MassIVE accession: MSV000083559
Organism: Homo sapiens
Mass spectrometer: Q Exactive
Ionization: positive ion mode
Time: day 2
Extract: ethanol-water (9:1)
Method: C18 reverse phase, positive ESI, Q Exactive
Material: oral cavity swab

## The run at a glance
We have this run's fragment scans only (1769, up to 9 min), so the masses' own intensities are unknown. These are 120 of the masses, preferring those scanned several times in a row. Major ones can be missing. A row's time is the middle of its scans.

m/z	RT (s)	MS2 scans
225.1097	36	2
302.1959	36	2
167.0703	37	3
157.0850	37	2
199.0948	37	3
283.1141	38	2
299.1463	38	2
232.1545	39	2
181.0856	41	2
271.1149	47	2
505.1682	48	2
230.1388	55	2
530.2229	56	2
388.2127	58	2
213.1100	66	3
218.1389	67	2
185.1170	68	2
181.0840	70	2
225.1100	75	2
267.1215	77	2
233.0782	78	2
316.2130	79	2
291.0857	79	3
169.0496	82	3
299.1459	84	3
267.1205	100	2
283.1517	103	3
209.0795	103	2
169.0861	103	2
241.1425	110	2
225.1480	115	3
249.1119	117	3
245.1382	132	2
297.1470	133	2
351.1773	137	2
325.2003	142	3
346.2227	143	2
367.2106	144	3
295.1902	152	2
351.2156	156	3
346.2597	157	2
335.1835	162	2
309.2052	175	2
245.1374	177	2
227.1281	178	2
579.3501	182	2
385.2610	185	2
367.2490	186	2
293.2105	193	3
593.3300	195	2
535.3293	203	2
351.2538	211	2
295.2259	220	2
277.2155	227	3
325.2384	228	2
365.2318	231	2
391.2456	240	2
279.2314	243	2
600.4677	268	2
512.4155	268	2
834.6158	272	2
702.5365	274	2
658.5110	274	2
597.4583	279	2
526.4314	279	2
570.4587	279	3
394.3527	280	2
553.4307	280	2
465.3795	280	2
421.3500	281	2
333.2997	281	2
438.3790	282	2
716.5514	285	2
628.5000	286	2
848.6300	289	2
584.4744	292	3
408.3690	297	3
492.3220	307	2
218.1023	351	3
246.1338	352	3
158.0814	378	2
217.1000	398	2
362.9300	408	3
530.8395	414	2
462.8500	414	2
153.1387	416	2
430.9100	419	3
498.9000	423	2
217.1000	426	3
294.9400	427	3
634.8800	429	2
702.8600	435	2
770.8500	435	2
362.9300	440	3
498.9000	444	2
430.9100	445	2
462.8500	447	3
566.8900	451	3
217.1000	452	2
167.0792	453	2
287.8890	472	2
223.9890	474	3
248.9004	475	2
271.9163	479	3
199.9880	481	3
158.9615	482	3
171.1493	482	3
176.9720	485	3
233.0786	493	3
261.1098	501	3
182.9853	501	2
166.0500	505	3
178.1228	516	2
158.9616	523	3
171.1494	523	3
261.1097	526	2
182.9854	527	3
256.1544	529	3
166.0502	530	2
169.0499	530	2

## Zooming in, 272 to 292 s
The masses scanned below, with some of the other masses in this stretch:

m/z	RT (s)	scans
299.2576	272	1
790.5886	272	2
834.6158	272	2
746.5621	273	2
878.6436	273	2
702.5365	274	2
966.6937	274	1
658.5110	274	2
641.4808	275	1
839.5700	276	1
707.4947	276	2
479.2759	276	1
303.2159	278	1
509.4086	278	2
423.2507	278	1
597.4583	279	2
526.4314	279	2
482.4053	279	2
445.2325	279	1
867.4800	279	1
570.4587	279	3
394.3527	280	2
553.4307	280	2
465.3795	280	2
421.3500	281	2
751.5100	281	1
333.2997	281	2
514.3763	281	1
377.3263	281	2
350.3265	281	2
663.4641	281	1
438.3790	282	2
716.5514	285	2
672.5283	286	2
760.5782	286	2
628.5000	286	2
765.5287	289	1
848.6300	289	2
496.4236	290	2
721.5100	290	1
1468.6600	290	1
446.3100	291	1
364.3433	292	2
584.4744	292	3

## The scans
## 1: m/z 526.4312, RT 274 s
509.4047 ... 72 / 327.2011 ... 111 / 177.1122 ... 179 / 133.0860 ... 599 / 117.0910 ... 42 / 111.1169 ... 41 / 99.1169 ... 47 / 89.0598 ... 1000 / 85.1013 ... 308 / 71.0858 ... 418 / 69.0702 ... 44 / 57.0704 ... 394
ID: [M+NH4]+ of C27H56O8; a weak lead is CCCCCCCCCCCCCOCCOCCOCCOCCOCCOCCOCCO or something close to it. Estimated probability 0.69. Class: Organooxygen compounds.
Annotated peaks: m/z 509.4047 C27H57O8+; m/z 327.2011 C14H31O8+; m/z 117.0910 C6H13O2+; m/z 111.1169 C8H15+; m/z 99.1169 C7H15+; m/z 85.1013 C6H13+; m/z 71.0858 C5H11+; m/z 69.0702 C5H9+; m/z 57.0704 C4H9+

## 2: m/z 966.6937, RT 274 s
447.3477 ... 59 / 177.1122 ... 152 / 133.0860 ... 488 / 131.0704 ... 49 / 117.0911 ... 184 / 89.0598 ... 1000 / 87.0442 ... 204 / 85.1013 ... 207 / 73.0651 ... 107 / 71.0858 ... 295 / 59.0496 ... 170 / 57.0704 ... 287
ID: [M+NH4]+ of C47H96O18; a weak lead is CCCCCCCCCCCCCOCCOCCOCCOCCOCCOCCOCCOCCOCCOCCOCCOCCOCCOCCOCCOCCOCCO or something close to it. Estimated probability 0.51.
Annotated peaks: m/z 447.3477 C28H47O4+; m/z 177.1122 C8H17O4+; m/z 133.0860 C6H13O3+; m/z 131.0704 C6H11O3+; m/z 117.0911 C6H13O2+; m/z 89.0598 C4H9O2+; m/z 87.0442 C4H7O2+; m/z 85.1013 C6H13+; m/z 73.0651 C4H9O+; m/z 71.0858 C5H11+; m/z 59.0496 C3H7O+; m/z 57.0704 C4H9+
Possible structures for C47H96O18 [M+NH4]+ (probability): CCCCCCCCCCCCCOCCOCCOCCOCCOCCOCCOCCOCCOCCOCCOCCOCCOCCOCCOCCOCCOCCO: 28%; CC(C)CCCCCCCCCCOCCOCCOCCOCCOCCOCCOCCOCCOCCOCCOCCOCCOCCOCCOCCOCCOCCO: 15%; not listed: 57%

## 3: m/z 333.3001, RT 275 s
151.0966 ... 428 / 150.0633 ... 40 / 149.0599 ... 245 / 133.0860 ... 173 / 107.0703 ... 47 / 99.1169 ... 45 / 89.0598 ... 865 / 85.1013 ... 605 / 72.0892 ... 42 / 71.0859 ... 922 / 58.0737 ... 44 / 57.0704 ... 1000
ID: [M+H]+ of C19H40O4; a weak lead is 2-[2-(2-tridecoxyethoxy)ethoxy]ethanol, CCCCCCCCCCCCCOCCOCCOCCO or something close to it. Estimated probability 0.65. Class: Organooxygen compounds.
Annotated peaks: m/z 151.0966 C6H15O4+; m/z 107.0703 C4H11O3+; m/z 99.1169 C7H15+; m/z 85.1013 C6H13+; m/z 71.0859 C5H11+; m/z 57.0704 C4H9+

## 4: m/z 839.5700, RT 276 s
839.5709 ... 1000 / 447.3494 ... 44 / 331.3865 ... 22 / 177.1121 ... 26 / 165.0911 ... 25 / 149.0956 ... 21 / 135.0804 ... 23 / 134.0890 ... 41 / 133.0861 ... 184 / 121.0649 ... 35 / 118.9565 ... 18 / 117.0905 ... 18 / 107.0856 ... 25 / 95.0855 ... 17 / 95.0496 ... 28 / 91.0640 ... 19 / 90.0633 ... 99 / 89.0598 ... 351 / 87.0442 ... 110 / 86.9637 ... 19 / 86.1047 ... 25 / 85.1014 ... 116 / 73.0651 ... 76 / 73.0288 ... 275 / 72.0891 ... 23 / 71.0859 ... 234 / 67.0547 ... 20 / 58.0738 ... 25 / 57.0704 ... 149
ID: Ion C41H84NaO15+, likely [M+Na]+ of C41H84O15; structure open. This ion alone may not settle the call. Estimated probability 0.74.
Annotated peaks: m/z 839.5709 precursor; m/z 447.3494 C28H47O4+; m/z 177.1121 C8H17O4+; m/z 165.0911 C10H13O2+; m/z 149.0956 C10H13O+; m/z 135.0804 C9H11O+; m/z 133.0861 C6H13O3+; m/z 121.0649 C8H9O+; m/z 117.0905 C6H13O2+; m/z 107.0856 C8H11+; m/z 95.0855 C7H11+; m/z 95.0496 C6H7O+; m/z 89.0598 C4H9O2+; m/z 87.0442 C4H7O2+; m/z 85.1014 C6H13+; m/z 73.0651 C4H9O+; m/z 73.0288 C3H5O2+; m/z 71.0859 C5H11+; m/z 67.0547 C5H7+; m/z 57.0704 C4H9+

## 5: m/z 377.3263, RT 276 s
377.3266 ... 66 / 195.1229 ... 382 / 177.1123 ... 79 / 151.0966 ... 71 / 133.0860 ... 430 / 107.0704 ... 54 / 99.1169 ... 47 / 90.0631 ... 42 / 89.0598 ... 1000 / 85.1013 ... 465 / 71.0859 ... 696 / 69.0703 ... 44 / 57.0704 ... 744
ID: [M+H]+ of C21H44O5; a weak lead is 2-[2-[2-(2-tridecoxyethoxy)ethoxy]ethoxy]ethanol, CCCCCCCCCCCCCOCCOCCOCCOCCO or something close to it. Estimated probability 0.58.
Annotated peaks: m/z 377.3266 precursor; m/z 195.1229 C8H19O5+; m/z 151.0966 C6H15O4+; m/z 107.0704 C4H11O3+; m/z 99.1169 C7H15+; m/z 85.1013 C6H13+; m/z 71.0859 C5H11+; m/z 69.0703 C5H9+; m/z 57.0704 C4H9+

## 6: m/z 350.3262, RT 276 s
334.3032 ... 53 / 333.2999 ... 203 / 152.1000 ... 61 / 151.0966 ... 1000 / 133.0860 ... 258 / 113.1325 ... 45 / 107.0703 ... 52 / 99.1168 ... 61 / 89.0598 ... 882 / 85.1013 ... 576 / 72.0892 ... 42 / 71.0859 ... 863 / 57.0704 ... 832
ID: Elutes with scan 3, and together they fit one molecule, C19H40O4, as [M+H]+ there and [M+NH4]+ here. [M+NH4]+ of C19H40O4; a weak lead is 2-[2-(2-tridecoxyethoxy)ethoxy]ethanol, CCCCCCCCCCCCCOCCOCCOCCO or something close to it. Estimated probability 0.59. Class: Organooxygen compounds.
Annotated peaks: m/z 333.2999 C19H41O4+; m/z 151.0966 C6H15O4+; m/z 113.1325 C8H17+; m/z 107.0703 C4H11O3+; m/z 99.1168 C7H15+; m/z 85.1013 C6H13+; m/z 71.0859 C5H11+; m/z 57.0704 C4H9+

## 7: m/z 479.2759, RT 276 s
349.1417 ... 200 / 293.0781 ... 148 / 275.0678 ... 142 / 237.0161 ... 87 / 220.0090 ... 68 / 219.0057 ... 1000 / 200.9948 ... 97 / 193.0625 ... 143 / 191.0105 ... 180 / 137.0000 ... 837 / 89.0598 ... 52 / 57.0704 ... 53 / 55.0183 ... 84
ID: Low-mass fragments fit 89.0598 C4H9O2+, 57.0704 C4H9+, 55.0183 C3H3O+.

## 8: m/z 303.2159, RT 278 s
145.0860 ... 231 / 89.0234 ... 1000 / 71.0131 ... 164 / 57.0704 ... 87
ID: [M+H]+ of C16H30O5; best candidate, uncertain: dibutyl 2-butoxybutanedioate, CCCCOC(=O)CC(OCCCC)C(=O)OCCCC. Estimated probability 0.60.
Annotated peaks: m/z 145.0860 C7H13O3+; m/z 89.0234 C3H5O3+; m/z 71.0131 C3H3O2+; m/z 57.0704 C4H9+
Possible structures for C16H30O5 [M+H]+ (probability): dibutyl 2-butoxybutanedioate, CCCCOC(=O)CC(OCCCC)C(=O)OCCCC: 60%; bis(2-methylpropyl) 2-(2-methylpropoxy)butanedioate, CC(C)COC(=O)CC(OCC(C)C)C(=O)OCC(C)C: 9%; not listed: 31%

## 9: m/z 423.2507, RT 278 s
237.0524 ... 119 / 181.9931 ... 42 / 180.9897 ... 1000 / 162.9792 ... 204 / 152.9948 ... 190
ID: [M+H]+ of C20H39O7P; best candidate, uncertain: dibutyl 2-dibutoxyphosphorylbutanedioate, CCCCOC(=O)CC(C(=O)OCCCC)P(=O)(OCCCC)OCCCC. Estimated probability 0.63.
Annotated peaks: m/z 237.0524 C8H14O6P+; m/z 180.9897 C4H6O6P+; m/z 162.9792 C4H4O5P+; m/z 152.9948 C3H6O5P+
Possible structures for C20H39O7P [M+H]+ (probability): dibutyl 2-dibutoxyphosphorylbutanedioate, CCCCOC(=O)CC(C(=O)OCCCC)P(=O)(OCCCC)OCCCC: 63%; not listed: 37%

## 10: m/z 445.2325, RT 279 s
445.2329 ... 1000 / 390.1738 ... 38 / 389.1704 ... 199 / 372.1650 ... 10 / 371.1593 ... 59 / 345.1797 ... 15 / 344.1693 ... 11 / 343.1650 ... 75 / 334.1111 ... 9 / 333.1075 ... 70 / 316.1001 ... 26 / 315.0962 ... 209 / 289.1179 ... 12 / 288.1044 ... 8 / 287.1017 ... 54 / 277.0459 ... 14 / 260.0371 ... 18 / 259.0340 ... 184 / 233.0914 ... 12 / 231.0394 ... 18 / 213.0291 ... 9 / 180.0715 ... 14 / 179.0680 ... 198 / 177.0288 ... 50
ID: Appears at about the same time as scan 9, and the two masses fit one molecule, C20H39O7P, as [M+H]+ there and [M+Na]+ here. [M+Na]+ of C20H39O7P; best candidate, uncertain: dibutyl 2-dibutoxyphosphorylbutanedioate, CCCCOC(=O)CC(C(=O)OCCCC)P(=O)(OCCCC)OCCCC. Estimated probability 0.54. Class: Organic phosphonic acids and derivatives.
Annotated peaks: m/z 445.2329 precursor; m/z 389.1704 C16H31NaO7P+; m/z 371.1593 C16H29NaO6P+; m/z 345.1797 C15H31NaO5P+; m/z 333.1075 C12H23NaO7P+; m/z 315.0962 C12H21NaO6P+; m/z 289.1179 C11H23NaO5P+; m/z 287.1017 C11H21NaO5P+; m/z 277.0459 C8H15NaO7P+; m/z 259.0340 C8H13NaO6P+; m/z 233.0914 C8H19NaO4P+; m/z 231.0394 C7H13NaO5P+; m/z 213.0291 C7H11NaO4P+; m/z 179.0680 C8H12NaO3+; m/z 177.0288 C4H11NaO4P+
Possible structures for C20H39O7P [M+Na]+ (probability): dibutyl 2-dibutoxyphosphorylbutanedioate, CCCCOC(=O)CC(C(=O)OCCCC)P(=O)(OCCCC)OCCCC: 54%; CC(C)COC(=O)CC(C(=O)OCC(C)C)P(=O)(OCC(C)C)OCC(C)C (in silico): 6%; not listed: 40%

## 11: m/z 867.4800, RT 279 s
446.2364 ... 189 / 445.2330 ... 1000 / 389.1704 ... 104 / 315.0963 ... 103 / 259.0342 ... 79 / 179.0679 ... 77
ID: Comes out with scan 9, and together they fit one molecule, C20H39O7P, as [M+H]+ there and [2M+Na]+ here. That would make the ion C40H78NaO14P2+.
Annotated peaks: m/z 315.0963 C12H21NaO6P+; m/z 259.0342 C8H13NaO6P+; m/z 179.0679 C8H12NaO3+

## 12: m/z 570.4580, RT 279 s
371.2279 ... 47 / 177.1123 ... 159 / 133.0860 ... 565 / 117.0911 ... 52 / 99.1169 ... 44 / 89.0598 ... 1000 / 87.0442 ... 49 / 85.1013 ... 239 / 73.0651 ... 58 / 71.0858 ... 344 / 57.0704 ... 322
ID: [M+NH4]+ of C29H60O9; a weak lead is CCCCCCCCCCCCCOCCOCCOCCOCCOCCOCCOCCOCCO or something close to it. Estimated probability 0.52. Class: Organooxygen compounds.
Annotated peaks: m/z 371.2279 C16H35O9+; m/z 177.1123 C8H17O4+; m/z 133.0860 C6H13O3+; m/z 117.0911 C6H13O2+; m/z 99.1169 C7H15+; m/z 89.0598 C4H9O2+; m/z 87.0442 C4H7O2+; m/z 85.1013 C6H13+; m/z 73.0651 C4H9O+; m/z 71.0858 C5H11+; m/z 57.0704 C4H9+
Possible structures for C29H60O9 [M+NH4]+ (probability): CCCCCCCCCCCCCOCCOCCOCCOCCOCCOCCOCCOCCO: 41%; CC(C)CCCCCCCCCCOCCOCCOCCOCCOCCOCCOCCOCCO: 10%; not listed: 49%

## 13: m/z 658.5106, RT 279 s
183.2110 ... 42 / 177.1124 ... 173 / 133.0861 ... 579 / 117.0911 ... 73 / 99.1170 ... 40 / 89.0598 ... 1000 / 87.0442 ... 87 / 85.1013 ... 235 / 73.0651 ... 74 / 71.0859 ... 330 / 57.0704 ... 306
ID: [M+NH4]+ of C33H68O11; a weak lead is C13-Alcohol-10-ethoxylate, CCCCCCCCCCCCCOCCOCCOCCOCCOCCOCCOCCOCCOCCOCCO or something close to it. Estimated probability 0.53. Class: Organooxygen compounds.
Annotated peaks: m/z 183.2110 C13H27+; m/z 177.1124 C8H17O4+; m/z 133.0861 C6H13O3+; m/z 117.0911 C6H13O2+; m/z 99.1170 C7H15+; m/z 89.0598 C4H9O2+; m/z 87.0442 C4H7O2+; m/z 85.1013 C6H13+; m/z 73.0651 C4H9O+; m/z 71.0859 C5H11+; m/z 57.0704 C4H9+
Possible structures for C33H68O11 [M+NH4]+ (probability): C13-Alcohol-10-ethoxylate, CCCCCCCCCCCCCOCCOCCOCCOCCOCCOCCOCCOCCOCCOCCO: 38%; CC(C)CCCCCCCCCCOCCOCCOCCOCCOCCOCCOCCOCCOCCOCCO: 4%; not listed: 58%

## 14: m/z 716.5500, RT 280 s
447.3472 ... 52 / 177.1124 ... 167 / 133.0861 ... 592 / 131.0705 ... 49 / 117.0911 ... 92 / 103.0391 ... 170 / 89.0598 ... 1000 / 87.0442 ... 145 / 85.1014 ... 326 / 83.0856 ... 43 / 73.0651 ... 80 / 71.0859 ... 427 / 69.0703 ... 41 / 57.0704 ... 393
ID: [M+NH4]+ of C36H74O12; a weak lead is CCCCCCCCCCCCCCOCCOCCOCCOCCOCCOCCOCCOCCOCCOCCOCCO or something close to it. Estimated probability 0.56. Class: Organooxygen compounds.
Annotated peaks: m/z 177.1124 C8H17O4+; m/z 133.0861 C6H13O3+; m/z 131.0705 C6H11O3+; m/z 117.0911 C6H13O2+; m/z 103.0391 C4H7O3+; m/z 89.0598 C4H9O2+; m/z 87.0442 C4H7O2+; m/z 85.1014 C6H13+; m/z 83.0856 C6H11+; m/z 73.0651 C4H9O+; m/z 71.0859 C5H11+; m/z 69.0703 C5H9+; m/z 57.0704 C4H9+

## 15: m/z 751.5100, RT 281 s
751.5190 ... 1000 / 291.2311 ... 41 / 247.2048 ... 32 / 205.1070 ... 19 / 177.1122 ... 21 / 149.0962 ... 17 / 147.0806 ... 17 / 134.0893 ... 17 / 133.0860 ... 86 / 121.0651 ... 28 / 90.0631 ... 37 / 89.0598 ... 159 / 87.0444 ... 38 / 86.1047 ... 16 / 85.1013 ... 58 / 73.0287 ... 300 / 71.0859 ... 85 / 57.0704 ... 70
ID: Low-mass fragments fit 89.0598 C4H9O2+, 87.0444 C4H7O2+, 85.1013 C6H13+, 73.0287 C3H5O2+, 71.0859 C5H11+, 57.0704 C4H9+. Possible markers: 89.0598 (polyethylene glycol unit).

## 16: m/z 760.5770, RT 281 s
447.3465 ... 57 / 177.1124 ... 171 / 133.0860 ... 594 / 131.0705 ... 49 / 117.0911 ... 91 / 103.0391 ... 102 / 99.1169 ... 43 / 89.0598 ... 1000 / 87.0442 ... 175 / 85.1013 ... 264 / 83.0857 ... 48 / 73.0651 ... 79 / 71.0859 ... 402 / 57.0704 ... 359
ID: Ion C38H82NO13+, likely [M+NH4]+ of C38H78O13; structure open. Estimated probability 0.79.
Annotated peaks: m/z 177.1124 C8H17O4+; m/z 133.0860 C6H13O3+; m/z 131.0705 C6H11O3+; m/z 117.0911 C6H13O2+; m/z 103.0391 C4H7O3+; m/z 99.1169 C7H15+; m/z 89.0598 C4H9O2+; m/z 87.0442 C4H7O2+; m/z 85.1013 C6H13+; m/z 83.0857 C6H11+; m/z 73.0651 C4H9O+; m/z 71.0859 C5H11+; m/z 57.0704 C4H9+

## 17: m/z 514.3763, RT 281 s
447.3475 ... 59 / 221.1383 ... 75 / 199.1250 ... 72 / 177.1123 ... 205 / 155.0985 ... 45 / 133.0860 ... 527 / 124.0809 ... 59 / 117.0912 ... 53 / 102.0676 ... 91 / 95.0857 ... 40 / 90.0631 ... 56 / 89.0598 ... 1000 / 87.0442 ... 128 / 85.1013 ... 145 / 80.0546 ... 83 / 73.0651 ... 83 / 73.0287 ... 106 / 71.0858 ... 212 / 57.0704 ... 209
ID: Tentative composition C28H52NO7+. A better scan would help confirm this. Estimated probability 0.52.
Annotated peaks: m/z 117.0912 C6H13O2+; m/z 95.0857 C7H11+; m/z 87.0442 C4H7O2+; m/z 85.1013 C6H13+; m/z 73.0651 C4H9O+; m/z 73.0287 C3H5O2+; m/z 71.0858 C5H11+; m/z 57.0704 C4H9+

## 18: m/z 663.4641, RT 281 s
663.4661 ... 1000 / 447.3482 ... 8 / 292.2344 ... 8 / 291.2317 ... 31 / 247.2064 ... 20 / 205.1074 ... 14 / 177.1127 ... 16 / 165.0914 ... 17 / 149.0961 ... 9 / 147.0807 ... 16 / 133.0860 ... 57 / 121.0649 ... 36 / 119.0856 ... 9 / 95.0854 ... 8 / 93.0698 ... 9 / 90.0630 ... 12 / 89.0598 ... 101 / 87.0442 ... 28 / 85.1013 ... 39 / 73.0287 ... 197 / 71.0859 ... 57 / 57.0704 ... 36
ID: [M+Na]+ of C33H68O11; a weak lead is C13-Alcohol-10-ethoxylate, CCCCCCCCCCCCCOCCOCCOCCOCCOCCOCCOCCOCCOCCOCCO or something close to it. Estimated probability 0.57. Class: Organooxygen compounds. This ion alone may not settle the call.
Annotated peaks: m/z 663.4661 precursor; m/z 247.2064 C17H27O+; m/z 205.1074 C9H17O5+; m/z 177.1127 C8H17O4+; m/z 165.0914 C10H13O2+; m/z 149.0961 C10H13O+; m/z 147.0807 C10H11O+; m/z 133.0860 C6H13O3+; m/z 121.0649 C8H9O+; m/z 119.0856 C9H11+; m/z 95.0854 C7H11+; m/z 93.0698 C7H9+; m/z 89.0598 C4H9O2+; m/z 87.0442 C4H7O2+; m/z 85.1013 C6H13+; m/z 73.0287 C3H5O2+; m/z 71.0859 C5H11+; m/z 57.0704 C4H9+

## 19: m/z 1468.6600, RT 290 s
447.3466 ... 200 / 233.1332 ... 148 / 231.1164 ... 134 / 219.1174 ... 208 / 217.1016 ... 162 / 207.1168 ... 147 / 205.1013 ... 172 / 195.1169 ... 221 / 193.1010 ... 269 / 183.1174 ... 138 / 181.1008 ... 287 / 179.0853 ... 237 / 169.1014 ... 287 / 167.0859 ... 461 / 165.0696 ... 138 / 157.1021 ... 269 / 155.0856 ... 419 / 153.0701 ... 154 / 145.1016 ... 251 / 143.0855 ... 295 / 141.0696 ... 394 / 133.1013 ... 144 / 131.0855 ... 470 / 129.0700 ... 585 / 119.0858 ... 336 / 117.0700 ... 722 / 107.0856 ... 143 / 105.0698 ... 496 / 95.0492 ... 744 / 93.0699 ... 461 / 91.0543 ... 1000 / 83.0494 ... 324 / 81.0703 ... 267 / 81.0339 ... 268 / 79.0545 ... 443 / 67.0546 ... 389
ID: Low-mass fragments fit 169.1014 C13H13+, 157.1021 C12H13+, 155.0856 C12H11+, 145.1016 C11H13+, 143.0855 C11H11+, 141.0696 C11H9+, 133.1013 C10H13+, 131.0855 C10H11+, 129.0700 C10H9+, 119.0858 C9H11+, 117.0700 C9H9+, 107.0856 C8H11+, 105.0698 C8H9+, 93.0699 C7H9+, 91.0543 C7H7+, 81.0703 C6H9+, 79.0545 C6H7+, 67.0546 C5H7+. Possible markers: 91.0543 (benzyl or tropylium).

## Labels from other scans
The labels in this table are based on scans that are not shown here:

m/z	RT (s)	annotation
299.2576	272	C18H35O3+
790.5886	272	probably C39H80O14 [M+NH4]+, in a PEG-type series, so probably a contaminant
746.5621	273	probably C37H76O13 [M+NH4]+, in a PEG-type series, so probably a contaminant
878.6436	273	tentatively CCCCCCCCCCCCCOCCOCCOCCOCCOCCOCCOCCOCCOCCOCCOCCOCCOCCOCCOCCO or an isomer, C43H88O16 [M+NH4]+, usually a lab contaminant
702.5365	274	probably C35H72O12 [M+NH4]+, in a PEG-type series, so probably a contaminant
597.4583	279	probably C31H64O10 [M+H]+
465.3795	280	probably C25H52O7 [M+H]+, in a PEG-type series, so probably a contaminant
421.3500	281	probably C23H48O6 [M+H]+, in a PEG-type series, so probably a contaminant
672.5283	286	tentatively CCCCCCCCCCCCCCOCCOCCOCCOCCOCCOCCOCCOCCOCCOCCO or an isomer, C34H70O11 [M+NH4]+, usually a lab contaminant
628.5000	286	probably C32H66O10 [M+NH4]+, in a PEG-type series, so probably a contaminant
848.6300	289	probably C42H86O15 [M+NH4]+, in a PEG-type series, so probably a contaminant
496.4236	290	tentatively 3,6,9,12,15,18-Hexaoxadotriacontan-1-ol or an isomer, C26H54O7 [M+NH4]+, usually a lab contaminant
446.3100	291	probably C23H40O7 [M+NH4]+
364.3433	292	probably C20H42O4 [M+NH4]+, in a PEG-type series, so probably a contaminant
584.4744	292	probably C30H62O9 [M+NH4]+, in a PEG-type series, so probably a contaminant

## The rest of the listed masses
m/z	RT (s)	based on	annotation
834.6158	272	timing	probably [M+NH4]+ of the molecule that gives 839.5700 (C41H84O15)
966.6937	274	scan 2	tentatively CCCCCCCCCCCCCOCCOCCOCCOCCOCCOCCOCCOCCOCCOCCOCCOCCOCCOCCOCCOCCOCCO or an isomer, C47H96O18 [M+NH4]+, usually a lab contaminant
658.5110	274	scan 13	tentatively C13-Alcohol-10-ethoxylate or an isomer, C33H68O11 [M+NH4]+, usually a lab contaminant
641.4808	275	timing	probably [M+H]+ of the molecule that gives 658.5110 (tentatively C13-Alcohol-10-ethoxylate or an isomer), usually a lab contaminant
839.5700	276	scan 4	probably C41H84O15 [M+Na]+
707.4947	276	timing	probably [M+Na]+ of the molecule that gives 702.5365 (C35H72O12), in a PEG-type series, so probably a contaminant
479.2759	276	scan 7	unassigned
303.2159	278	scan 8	tentatively dibutyl 2-butoxybutanedioate, C16H30O5 [M+H]+, usually a lab contaminant
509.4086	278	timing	probably [M+H]+ of the molecule that gives 526.4314 (tentatively CCCCCCCCCCCCCOCCOCCOCCOCCOCCOCCOCCO or an isomer), usually a lab contaminant
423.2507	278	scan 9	tentatively dibutyl 2-dibutoxyphosphorylbutanedioate, C20H39O7P [M+H]+, usually a lab contaminant
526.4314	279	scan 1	tentatively CCCCCCCCCCCCCOCCOCCOCCOCCOCCOCCOCCO or an isomer, C27H56O8 [M+NH4]+, usually a lab contaminant
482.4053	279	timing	probably [M+NH4]+ of the molecule that gives 465.3795 (C25H52O7), in a PEG-type series, so probably a contaminant
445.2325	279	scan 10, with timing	probably [M+Na]+ of the molecule that gives 423.2507 (tentatively dibutyl 2-dibutoxyphosphorylbutanedioate), usually a lab contaminant
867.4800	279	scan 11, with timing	probably [2M+Na]+ of the molecule that gives 423.2507 (tentatively dibutyl 2-dibutoxyphosphorylbutanedioate), usually a lab contaminant
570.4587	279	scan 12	tentatively CCCCCCCCCCCCCOCCOCCOCCOCCOCCOCCOCCOCCO or an isomer, C29H60O9 [M+NH4]+, usually a lab contaminant
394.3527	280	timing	probably [M+NH4]+ of the molecule that gives 377.3263 (C21H44O5), usually a lab contaminant
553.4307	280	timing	probably [M+H]+ of the molecule that gives 570.4587 (tentatively CCCCCCCCCCCCCOCCOCCOCCOCCOCCOCCOCCOCCO or an isomer), usually a lab contaminant
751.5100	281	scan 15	unassigned
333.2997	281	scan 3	tentatively 2-[2-(2-tridecoxyethoxy)ethoxy]ethanol or an isomer, C19H40O4 [M+H]+, usually a lab contaminant
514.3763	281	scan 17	tentatively C28H52NO7+
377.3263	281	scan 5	tentatively 2-[2-[2-(2-tridecoxyethoxy)ethoxy]ethoxy]ethanol or an isomer, C21H44O5 [M+H]+, usually a lab contaminant
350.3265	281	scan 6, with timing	probably [M+NH4]+ of the molecule that gives 333.2997 (tentatively 2-[2-(2-tridecoxyethoxy)ethoxy]ethanol or an isomer), usually a lab contaminant
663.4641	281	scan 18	tentatively C13-Alcohol-10-ethoxylate or an isomer, C33H68O11 [M+Na]+, usually a lab contaminant
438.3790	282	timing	probably [M+NH4]+ of the molecule that gives 421.3500 (C23H48O6), in a PEG-type series, so probably a contaminant
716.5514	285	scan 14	tentatively CCCCCCCCCCCCCCOCCOCCOCCOCCOCCOCCOCCOCCOCCOCCOCCO or an isomer, C36H74O12 [M+NH4]+, usually a lab contaminant
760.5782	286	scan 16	probably C38H78O13 [M+NH4]+, in a PEG-type series, so probably a contaminant
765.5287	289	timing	probably [M+Na]+ of the molecule that gives 760.5782 (C38H78O13), in a PEG-type series, so probably a contaminant
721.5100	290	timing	probably [M+Na]+ of the molecule that gives 716.5514 (C36H74O12), usually a lab contaminant
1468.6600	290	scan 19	unassigned

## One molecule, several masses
- At 274 s, 2 masses probably come from one molecule, C35H72O12, in a PEG-type series, so probably a contaminant: 702.5365 [M+NH4]+ and 707.4947 [M+Na]+.
- At 274 s, 2 masses probably come from one molecule, tentatively C13-Alcohol-10-ethoxylate or an isomer (C33H68O11), usually a lab contaminant: 658.5110 [M+NH4]+ and 641.4808 [M+H]+.
- At 276 s, 2 masses probably come from one molecule, C41H84O15: 839.5700 [M+Na]+ and 834.6158 [M+NH4]+.
- At 278 s, 3 masses probably come from one molecule, tentatively dibutyl 2-dibutoxyphosphorylbutanedioate (C20H39O7P), usually a lab contaminant: 423.2507 [M+H]+, 445.2325 [M+Na]+ and 867.4800 [2M+Na]+.
- At 279 s, 2 masses probably come from one molecule, tentatively CCCCCCCCCCCCCOCCOCCOCCOCCOCCOCCOCCO or an isomer (C27H56O8), usually a lab contaminant: 526.4314 [M+NH4]+ and 509.4086 [M+H]+.
- At 279 s, 2 masses probably come from one molecule, tentatively CCCCCCCCCCCCCOCCOCCOCCOCCOCCOCCOCCOCCO or an isomer (C29H60O9), usually a lab contaminant: 570.4587 [M+NH4]+ and 553.4307 [M+H]+.
- At 280 s, 2 masses probably come from one molecule, C25H52O7, in a PEG-type series, so probably a contaminant: 465.3795 [M+H]+ and 482.4053 [M+NH4]+.
- At 281 s, 2 masses probably come from one molecule, C23H48O6, in a PEG-type series, so probably a contaminant: 421.3500 [M+H]+ and 438.3790 [M+NH4]+.
- At 281 s, 2 masses probably come from one molecule, tentatively 2-[2-(2-tridecoxyethoxy)ethoxy]ethanol or an isomer (C19H40O4), usually a lab contaminant: 333.2997 [M+H]+ and 350.3265 [M+NH4]+.
- At 281 s, 2 masses probably come from one molecule, tentatively 2-[2-[2-(2-tridecoxyethoxy)ethoxy]ethoxy]ethanol or an isomer (C21H44O5), usually a lab contaminant: 377.3263 [M+H]+ and 394.3527 [M+NH4]+.
- At 285 s, 2 masses probably come from one molecule, tentatively CCCCCCCCCCCCCCOCCOCCOCCOCCOCCOCCOCCOCCOCCOCCOCCO or an isomer (C36H74O12), usually a lab contaminant: 716.5514 [M+NH4]+ and 721.5100 [M+Na]+.
- At 286 s, 2 masses probably come from one molecule, C38H78O13, in a PEG-type series, so probably a contaminant: 760.5782 [M+NH4]+ and 765.5287 [M+Na]+.